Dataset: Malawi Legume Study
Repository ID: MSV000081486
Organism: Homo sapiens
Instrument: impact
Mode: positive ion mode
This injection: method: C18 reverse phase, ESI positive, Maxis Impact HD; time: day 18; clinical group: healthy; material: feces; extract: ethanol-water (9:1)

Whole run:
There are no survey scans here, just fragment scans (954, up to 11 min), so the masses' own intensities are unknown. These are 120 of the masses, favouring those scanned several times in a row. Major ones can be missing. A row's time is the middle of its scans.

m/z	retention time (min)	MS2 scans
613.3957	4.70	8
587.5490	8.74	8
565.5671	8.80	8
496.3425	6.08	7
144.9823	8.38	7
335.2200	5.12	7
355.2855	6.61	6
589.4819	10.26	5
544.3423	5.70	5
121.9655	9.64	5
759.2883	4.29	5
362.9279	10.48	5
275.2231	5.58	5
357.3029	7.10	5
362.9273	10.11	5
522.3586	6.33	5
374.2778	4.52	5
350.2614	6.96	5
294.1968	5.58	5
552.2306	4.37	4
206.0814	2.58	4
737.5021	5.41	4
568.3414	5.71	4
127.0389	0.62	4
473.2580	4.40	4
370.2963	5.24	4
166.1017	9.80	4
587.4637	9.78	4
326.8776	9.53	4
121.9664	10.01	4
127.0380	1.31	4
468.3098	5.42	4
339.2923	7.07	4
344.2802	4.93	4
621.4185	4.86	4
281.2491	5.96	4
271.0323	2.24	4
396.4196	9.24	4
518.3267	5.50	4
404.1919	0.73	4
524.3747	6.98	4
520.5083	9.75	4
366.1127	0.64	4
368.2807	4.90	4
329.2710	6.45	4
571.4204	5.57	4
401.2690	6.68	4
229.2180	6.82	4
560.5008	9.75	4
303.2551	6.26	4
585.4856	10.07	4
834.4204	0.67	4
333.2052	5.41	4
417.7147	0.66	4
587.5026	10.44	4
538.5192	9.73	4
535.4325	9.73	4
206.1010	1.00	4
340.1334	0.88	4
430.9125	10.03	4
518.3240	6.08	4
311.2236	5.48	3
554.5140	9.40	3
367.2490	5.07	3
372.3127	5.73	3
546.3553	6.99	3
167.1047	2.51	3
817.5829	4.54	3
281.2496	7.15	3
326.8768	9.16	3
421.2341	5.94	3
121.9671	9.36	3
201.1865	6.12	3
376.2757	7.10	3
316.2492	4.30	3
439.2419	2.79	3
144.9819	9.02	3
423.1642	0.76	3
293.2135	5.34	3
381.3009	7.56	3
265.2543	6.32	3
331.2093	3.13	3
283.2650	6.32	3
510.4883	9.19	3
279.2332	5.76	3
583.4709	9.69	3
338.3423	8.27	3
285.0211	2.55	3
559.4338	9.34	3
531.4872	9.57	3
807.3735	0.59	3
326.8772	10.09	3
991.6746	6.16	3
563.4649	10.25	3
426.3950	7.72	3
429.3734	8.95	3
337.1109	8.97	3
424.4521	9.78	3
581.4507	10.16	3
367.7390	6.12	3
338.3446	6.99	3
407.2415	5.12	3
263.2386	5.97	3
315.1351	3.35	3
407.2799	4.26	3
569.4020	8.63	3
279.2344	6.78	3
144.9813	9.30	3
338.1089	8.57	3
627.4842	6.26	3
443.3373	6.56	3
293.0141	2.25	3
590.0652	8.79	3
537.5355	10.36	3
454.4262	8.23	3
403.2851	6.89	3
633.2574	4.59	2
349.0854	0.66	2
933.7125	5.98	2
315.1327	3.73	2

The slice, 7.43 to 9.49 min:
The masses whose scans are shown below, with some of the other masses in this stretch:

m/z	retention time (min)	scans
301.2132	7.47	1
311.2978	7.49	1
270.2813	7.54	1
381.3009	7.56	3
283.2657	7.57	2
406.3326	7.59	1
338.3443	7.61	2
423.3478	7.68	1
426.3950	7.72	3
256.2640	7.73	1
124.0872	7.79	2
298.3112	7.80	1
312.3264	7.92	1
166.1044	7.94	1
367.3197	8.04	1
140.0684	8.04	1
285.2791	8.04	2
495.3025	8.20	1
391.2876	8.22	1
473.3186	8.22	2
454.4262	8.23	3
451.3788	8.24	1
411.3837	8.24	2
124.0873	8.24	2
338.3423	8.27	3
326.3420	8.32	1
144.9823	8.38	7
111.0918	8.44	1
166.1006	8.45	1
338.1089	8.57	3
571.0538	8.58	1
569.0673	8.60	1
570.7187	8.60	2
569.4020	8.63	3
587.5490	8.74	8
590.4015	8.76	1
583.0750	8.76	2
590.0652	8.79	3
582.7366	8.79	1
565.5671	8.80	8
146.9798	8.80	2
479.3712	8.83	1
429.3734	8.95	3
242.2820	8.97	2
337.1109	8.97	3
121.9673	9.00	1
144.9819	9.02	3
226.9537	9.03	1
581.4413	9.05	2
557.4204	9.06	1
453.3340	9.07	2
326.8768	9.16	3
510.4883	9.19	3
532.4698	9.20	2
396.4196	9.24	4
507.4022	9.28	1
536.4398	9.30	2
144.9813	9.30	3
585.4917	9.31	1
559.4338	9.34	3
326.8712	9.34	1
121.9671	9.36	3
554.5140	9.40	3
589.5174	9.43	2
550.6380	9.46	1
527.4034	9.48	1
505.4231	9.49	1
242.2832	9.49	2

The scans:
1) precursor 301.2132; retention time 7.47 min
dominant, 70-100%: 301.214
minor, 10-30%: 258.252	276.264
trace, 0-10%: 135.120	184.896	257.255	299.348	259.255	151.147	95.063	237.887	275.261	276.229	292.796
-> Best ion formula, uncertain: C18H30NaO2+. This ion alone may not settle the call.

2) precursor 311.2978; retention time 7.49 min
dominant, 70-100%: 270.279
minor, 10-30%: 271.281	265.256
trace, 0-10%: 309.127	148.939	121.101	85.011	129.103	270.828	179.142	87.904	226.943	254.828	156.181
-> Best ion formula, uncertain: C20H39O2+. A better scan would help confirm this. Much of the strong signal is not assigned to this ion.

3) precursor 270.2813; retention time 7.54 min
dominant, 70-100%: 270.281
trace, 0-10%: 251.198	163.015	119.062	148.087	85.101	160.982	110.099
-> Best ion formula, uncertain: C17H36NO+. A better scan would help confirm this.

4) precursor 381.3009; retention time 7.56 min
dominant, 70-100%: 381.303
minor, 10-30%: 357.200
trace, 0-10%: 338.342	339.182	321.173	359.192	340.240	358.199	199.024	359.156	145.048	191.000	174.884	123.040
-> Best ion formula, uncertain: C23H41O4+. A better scan would help confirm this.

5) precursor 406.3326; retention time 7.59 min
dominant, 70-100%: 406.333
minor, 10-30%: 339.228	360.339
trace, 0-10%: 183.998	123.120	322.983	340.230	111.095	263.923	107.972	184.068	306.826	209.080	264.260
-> Best ion formula, uncertain: C25H44NO3+. A better scan would help confirm this.

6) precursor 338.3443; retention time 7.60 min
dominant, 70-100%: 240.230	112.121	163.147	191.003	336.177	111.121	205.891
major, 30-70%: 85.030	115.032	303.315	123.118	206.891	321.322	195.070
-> Best ion formula, uncertain: C22H44NO+. A better scan would help confirm this.

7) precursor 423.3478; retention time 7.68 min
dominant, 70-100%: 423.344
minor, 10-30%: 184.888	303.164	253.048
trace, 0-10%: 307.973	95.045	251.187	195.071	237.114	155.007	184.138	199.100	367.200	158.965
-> Composition C24H48NaO4+; not identified further. This ion alone may not settle the call.

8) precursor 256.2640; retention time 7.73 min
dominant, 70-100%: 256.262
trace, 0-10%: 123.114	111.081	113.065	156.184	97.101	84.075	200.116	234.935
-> Composition C16H34NO+; not identified further. A better scan would help confirm this.

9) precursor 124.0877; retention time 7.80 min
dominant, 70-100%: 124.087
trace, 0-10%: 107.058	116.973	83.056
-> Likely formula C6H9N3 ([M+H]+, ion C6H10N3+).

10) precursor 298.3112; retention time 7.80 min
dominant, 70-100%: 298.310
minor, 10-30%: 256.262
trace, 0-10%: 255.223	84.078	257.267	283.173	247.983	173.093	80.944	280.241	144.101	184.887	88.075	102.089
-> Likely formula C19H39NO ([M+H]+, ion C19H40NO+).

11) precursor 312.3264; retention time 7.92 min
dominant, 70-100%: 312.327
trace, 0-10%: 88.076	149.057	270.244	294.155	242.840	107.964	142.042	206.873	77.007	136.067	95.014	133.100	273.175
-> Best ion formula, uncertain: C20H42NO+. A better scan would help confirm this.

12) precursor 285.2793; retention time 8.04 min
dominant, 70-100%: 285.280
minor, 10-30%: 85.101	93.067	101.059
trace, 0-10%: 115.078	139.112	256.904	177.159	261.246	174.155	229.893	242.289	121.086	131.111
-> Best ion formula, uncertain: C18H37O2+.

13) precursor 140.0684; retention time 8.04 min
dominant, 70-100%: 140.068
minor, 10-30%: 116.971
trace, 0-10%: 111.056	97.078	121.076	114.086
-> Best ion formula, uncertain: C5H11NNaO2+. A better scan would help confirm this.

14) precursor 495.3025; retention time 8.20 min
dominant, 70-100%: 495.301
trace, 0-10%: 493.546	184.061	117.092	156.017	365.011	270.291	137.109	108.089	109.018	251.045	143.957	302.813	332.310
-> Composition C29H45NaO3P+; not identified further. This ion alone may not settle the call.

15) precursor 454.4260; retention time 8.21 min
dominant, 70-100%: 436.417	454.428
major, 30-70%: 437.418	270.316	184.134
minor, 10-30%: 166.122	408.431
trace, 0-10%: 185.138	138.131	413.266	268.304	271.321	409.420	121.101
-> [M+H]+ of C28H55NO3; a weak lead is 10-(octadecylamino)-10-oxodecanoic acid, CCCCCCCCCCCCCCCCCCNC(=O)CCCCCCCCC(=O)O or something close to it. (p = 0.64). Class: Fatty Acyls.
Peak assignments: 121.101 C9H13+; 166.122 C10H16NO+; 184.134 C10H18NO2+; 268.304 C18H38N+; 270.316 C18H40N+; 436.417 C28H54NO2+ (H2O lost); 454.428 precursor

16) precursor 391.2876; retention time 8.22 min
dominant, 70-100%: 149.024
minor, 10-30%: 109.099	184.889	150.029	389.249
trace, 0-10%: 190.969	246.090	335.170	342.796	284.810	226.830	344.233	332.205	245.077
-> Likely formula C24H38O4 ([M+H]+, ion C24H39O4+). (p = 0.72). Class: Benzene and substituted derivatives.
Peak assignments: 149.024 C8H5O3+

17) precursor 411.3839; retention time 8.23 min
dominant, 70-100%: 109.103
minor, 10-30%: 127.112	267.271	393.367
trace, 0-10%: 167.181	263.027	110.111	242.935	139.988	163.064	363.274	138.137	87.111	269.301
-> Composition C26H51O3+; not identified further. A better scan would help confirm this. (p = 0.94).
Peak assignments: 109.103 C8H13+; 127.112 C8H15O+; 167.181 C12H23+; 267.271 C18H35O+

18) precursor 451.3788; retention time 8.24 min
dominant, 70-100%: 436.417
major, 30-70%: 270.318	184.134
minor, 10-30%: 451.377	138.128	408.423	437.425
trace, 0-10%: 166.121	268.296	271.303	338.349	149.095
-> Composition C26H52NaO4+; not identified further. This ion alone may not settle the call. Much of the strong signal is not assigned to this ion.

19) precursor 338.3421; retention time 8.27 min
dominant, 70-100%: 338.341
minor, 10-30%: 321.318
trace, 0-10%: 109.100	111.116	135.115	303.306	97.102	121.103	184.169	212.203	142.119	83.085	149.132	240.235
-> Tentatively the lipid FA 22:1 amide (C22H43NO, [M+H]+). (p = 0.57).
Peak assignments: 83.085 C6H11+; 97.102 C7H13+; 109.100 C8H13+; 121.103 C9H13+; 149.132 C11H17+; 184.169 C11H22NO+; 212.203 C13H26NO+; 240.235 C15H30NO+ (C7H14 lost); 303.306 C22H39+ (H2O + NH3 lost); 321.318 C22H41O+ (NH3 lost); 338.341 precursor

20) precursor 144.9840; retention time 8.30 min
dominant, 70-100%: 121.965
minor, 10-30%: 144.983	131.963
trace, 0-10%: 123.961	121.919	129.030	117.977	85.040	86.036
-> Best ion formula, uncertain: C5H2N2NaS+. A better scan would help confirm this. Much of the strong signal is not assigned to this ion.

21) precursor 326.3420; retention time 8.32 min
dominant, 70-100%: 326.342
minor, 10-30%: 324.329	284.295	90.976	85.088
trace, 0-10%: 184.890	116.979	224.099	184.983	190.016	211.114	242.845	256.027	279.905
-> Best ion formula, uncertain: C21H44NO+. A better scan would help confirm this.

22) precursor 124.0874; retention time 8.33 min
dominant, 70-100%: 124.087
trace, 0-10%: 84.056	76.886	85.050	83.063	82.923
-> Composition C6H10N3+; not identified further.

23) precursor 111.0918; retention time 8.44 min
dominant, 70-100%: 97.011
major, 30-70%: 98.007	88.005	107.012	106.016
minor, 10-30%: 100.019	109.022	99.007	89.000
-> Best ion formula, uncertain: C6H11N2+. A better scan would help confirm this. Much of the strong signal is not assigned to this ion.

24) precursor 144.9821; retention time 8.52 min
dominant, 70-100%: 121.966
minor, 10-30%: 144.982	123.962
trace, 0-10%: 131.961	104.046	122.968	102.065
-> Likely inorganic or metal-containing ion. (p = 0.80)

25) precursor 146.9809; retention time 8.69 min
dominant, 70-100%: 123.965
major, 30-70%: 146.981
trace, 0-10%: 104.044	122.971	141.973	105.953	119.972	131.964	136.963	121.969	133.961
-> Likely inorganic or metal-containing ion. (p = 0.80)

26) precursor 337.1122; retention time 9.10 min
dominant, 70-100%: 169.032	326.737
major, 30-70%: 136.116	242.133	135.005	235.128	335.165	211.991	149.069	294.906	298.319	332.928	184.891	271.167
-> Best ion formula, uncertain: C20H17O5+. A better scan would help confirm this.

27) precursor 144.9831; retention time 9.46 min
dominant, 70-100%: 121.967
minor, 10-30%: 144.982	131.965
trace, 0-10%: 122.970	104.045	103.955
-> Best ion formula, uncertain: C5H2N2NaS+. A better scan would help confirm this. Much of the strong signal is not assigned to this ion.

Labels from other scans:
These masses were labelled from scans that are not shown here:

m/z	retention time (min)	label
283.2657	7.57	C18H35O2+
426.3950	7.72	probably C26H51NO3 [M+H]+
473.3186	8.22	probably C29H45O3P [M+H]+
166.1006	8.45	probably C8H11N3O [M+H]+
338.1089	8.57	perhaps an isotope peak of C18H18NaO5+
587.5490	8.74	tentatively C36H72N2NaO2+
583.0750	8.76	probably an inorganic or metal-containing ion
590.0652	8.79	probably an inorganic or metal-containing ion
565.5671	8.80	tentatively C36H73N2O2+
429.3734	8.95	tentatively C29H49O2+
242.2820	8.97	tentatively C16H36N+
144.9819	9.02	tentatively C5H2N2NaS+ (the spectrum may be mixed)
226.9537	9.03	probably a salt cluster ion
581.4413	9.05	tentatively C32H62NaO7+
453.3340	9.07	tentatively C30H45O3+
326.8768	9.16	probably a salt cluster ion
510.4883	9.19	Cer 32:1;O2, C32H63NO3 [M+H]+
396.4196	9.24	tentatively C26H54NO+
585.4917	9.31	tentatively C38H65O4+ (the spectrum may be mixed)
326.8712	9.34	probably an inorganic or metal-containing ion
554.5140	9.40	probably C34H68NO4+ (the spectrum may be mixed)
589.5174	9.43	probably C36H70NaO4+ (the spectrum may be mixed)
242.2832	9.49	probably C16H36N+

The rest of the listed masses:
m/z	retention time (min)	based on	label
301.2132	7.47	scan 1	tentatively C18H30NaO2+
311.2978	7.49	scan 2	tentatively C20H39O2+ (the spectrum may be mixed)
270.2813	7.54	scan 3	tentatively C17H36NO+
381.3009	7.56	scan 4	tentatively C23H41O4+
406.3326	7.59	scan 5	tentatively C25H44NO3+
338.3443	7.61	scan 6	tentatively C22H44NO+
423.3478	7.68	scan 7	probably C24H48NaO4+
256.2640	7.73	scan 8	probably C16H34NO+
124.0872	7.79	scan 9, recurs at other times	probably C6H9N3 [M+H]+ (perhaps background, or a peak's tail)
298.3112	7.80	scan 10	probably C19H39NO [M+H]+
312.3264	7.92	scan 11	tentatively C20H42NO+
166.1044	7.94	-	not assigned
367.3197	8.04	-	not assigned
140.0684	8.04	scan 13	tentatively C5H11NNaO2+
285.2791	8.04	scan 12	tentatively C18H37O2+
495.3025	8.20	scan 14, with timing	probably [M+Na]+ of the molecule that gives 473.3186 (C29H45O3P)
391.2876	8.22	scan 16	probably C24H38O4 [M+H]+
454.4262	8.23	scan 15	tentatively 10-(octadecylamino)-10-oxodecanoic acid or an isomer, C28H55NO3 [M+H]+, usually a lab contaminant
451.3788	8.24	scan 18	probably C26H52NaO4+ (the spectrum may be mixed)
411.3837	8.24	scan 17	probably C26H51O3+
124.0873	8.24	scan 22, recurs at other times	probably C6H10N3+ (perhaps background, or a peak's tail)
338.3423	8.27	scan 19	tentatively FA 22:1 amide, C22H43NO [M+H]+, usually a lab contaminant
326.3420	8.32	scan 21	tentatively C21H44NO+
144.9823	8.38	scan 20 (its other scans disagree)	tentatively C5H2N2NaS+ (the spectrum may be mixed)
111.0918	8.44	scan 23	tentatively C6H11N2+ (the spectrum may be mixed)
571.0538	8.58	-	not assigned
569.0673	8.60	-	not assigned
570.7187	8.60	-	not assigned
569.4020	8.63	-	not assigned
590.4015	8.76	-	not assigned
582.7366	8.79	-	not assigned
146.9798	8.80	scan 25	probably an inorganic or metal-containing ion
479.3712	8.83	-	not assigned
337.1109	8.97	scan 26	tentatively C20H17O5+
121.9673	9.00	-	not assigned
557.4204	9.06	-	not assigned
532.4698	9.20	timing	probably [M+Na]+ of the molecule that gives 510.4883 (Cer 32:1;O2)
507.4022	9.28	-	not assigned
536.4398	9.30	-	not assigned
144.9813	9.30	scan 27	tentatively C5H2N2NaS+ (the spectrum may be mixed)
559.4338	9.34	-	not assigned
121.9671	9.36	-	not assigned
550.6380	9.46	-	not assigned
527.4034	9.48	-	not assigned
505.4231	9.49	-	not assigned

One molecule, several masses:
- At 8.22 min, 2 masses probably come from one molecule, C29H45O3P: 473.3186 [M+H]+ and 495.3025 [M+Na]+.
- At 9.19 min, 2 masses probably come from one molecule, Cer 32:1;O2 (C32H63NO3): 510.4883 [M+H]+ and 532.4698 [M+Na]+.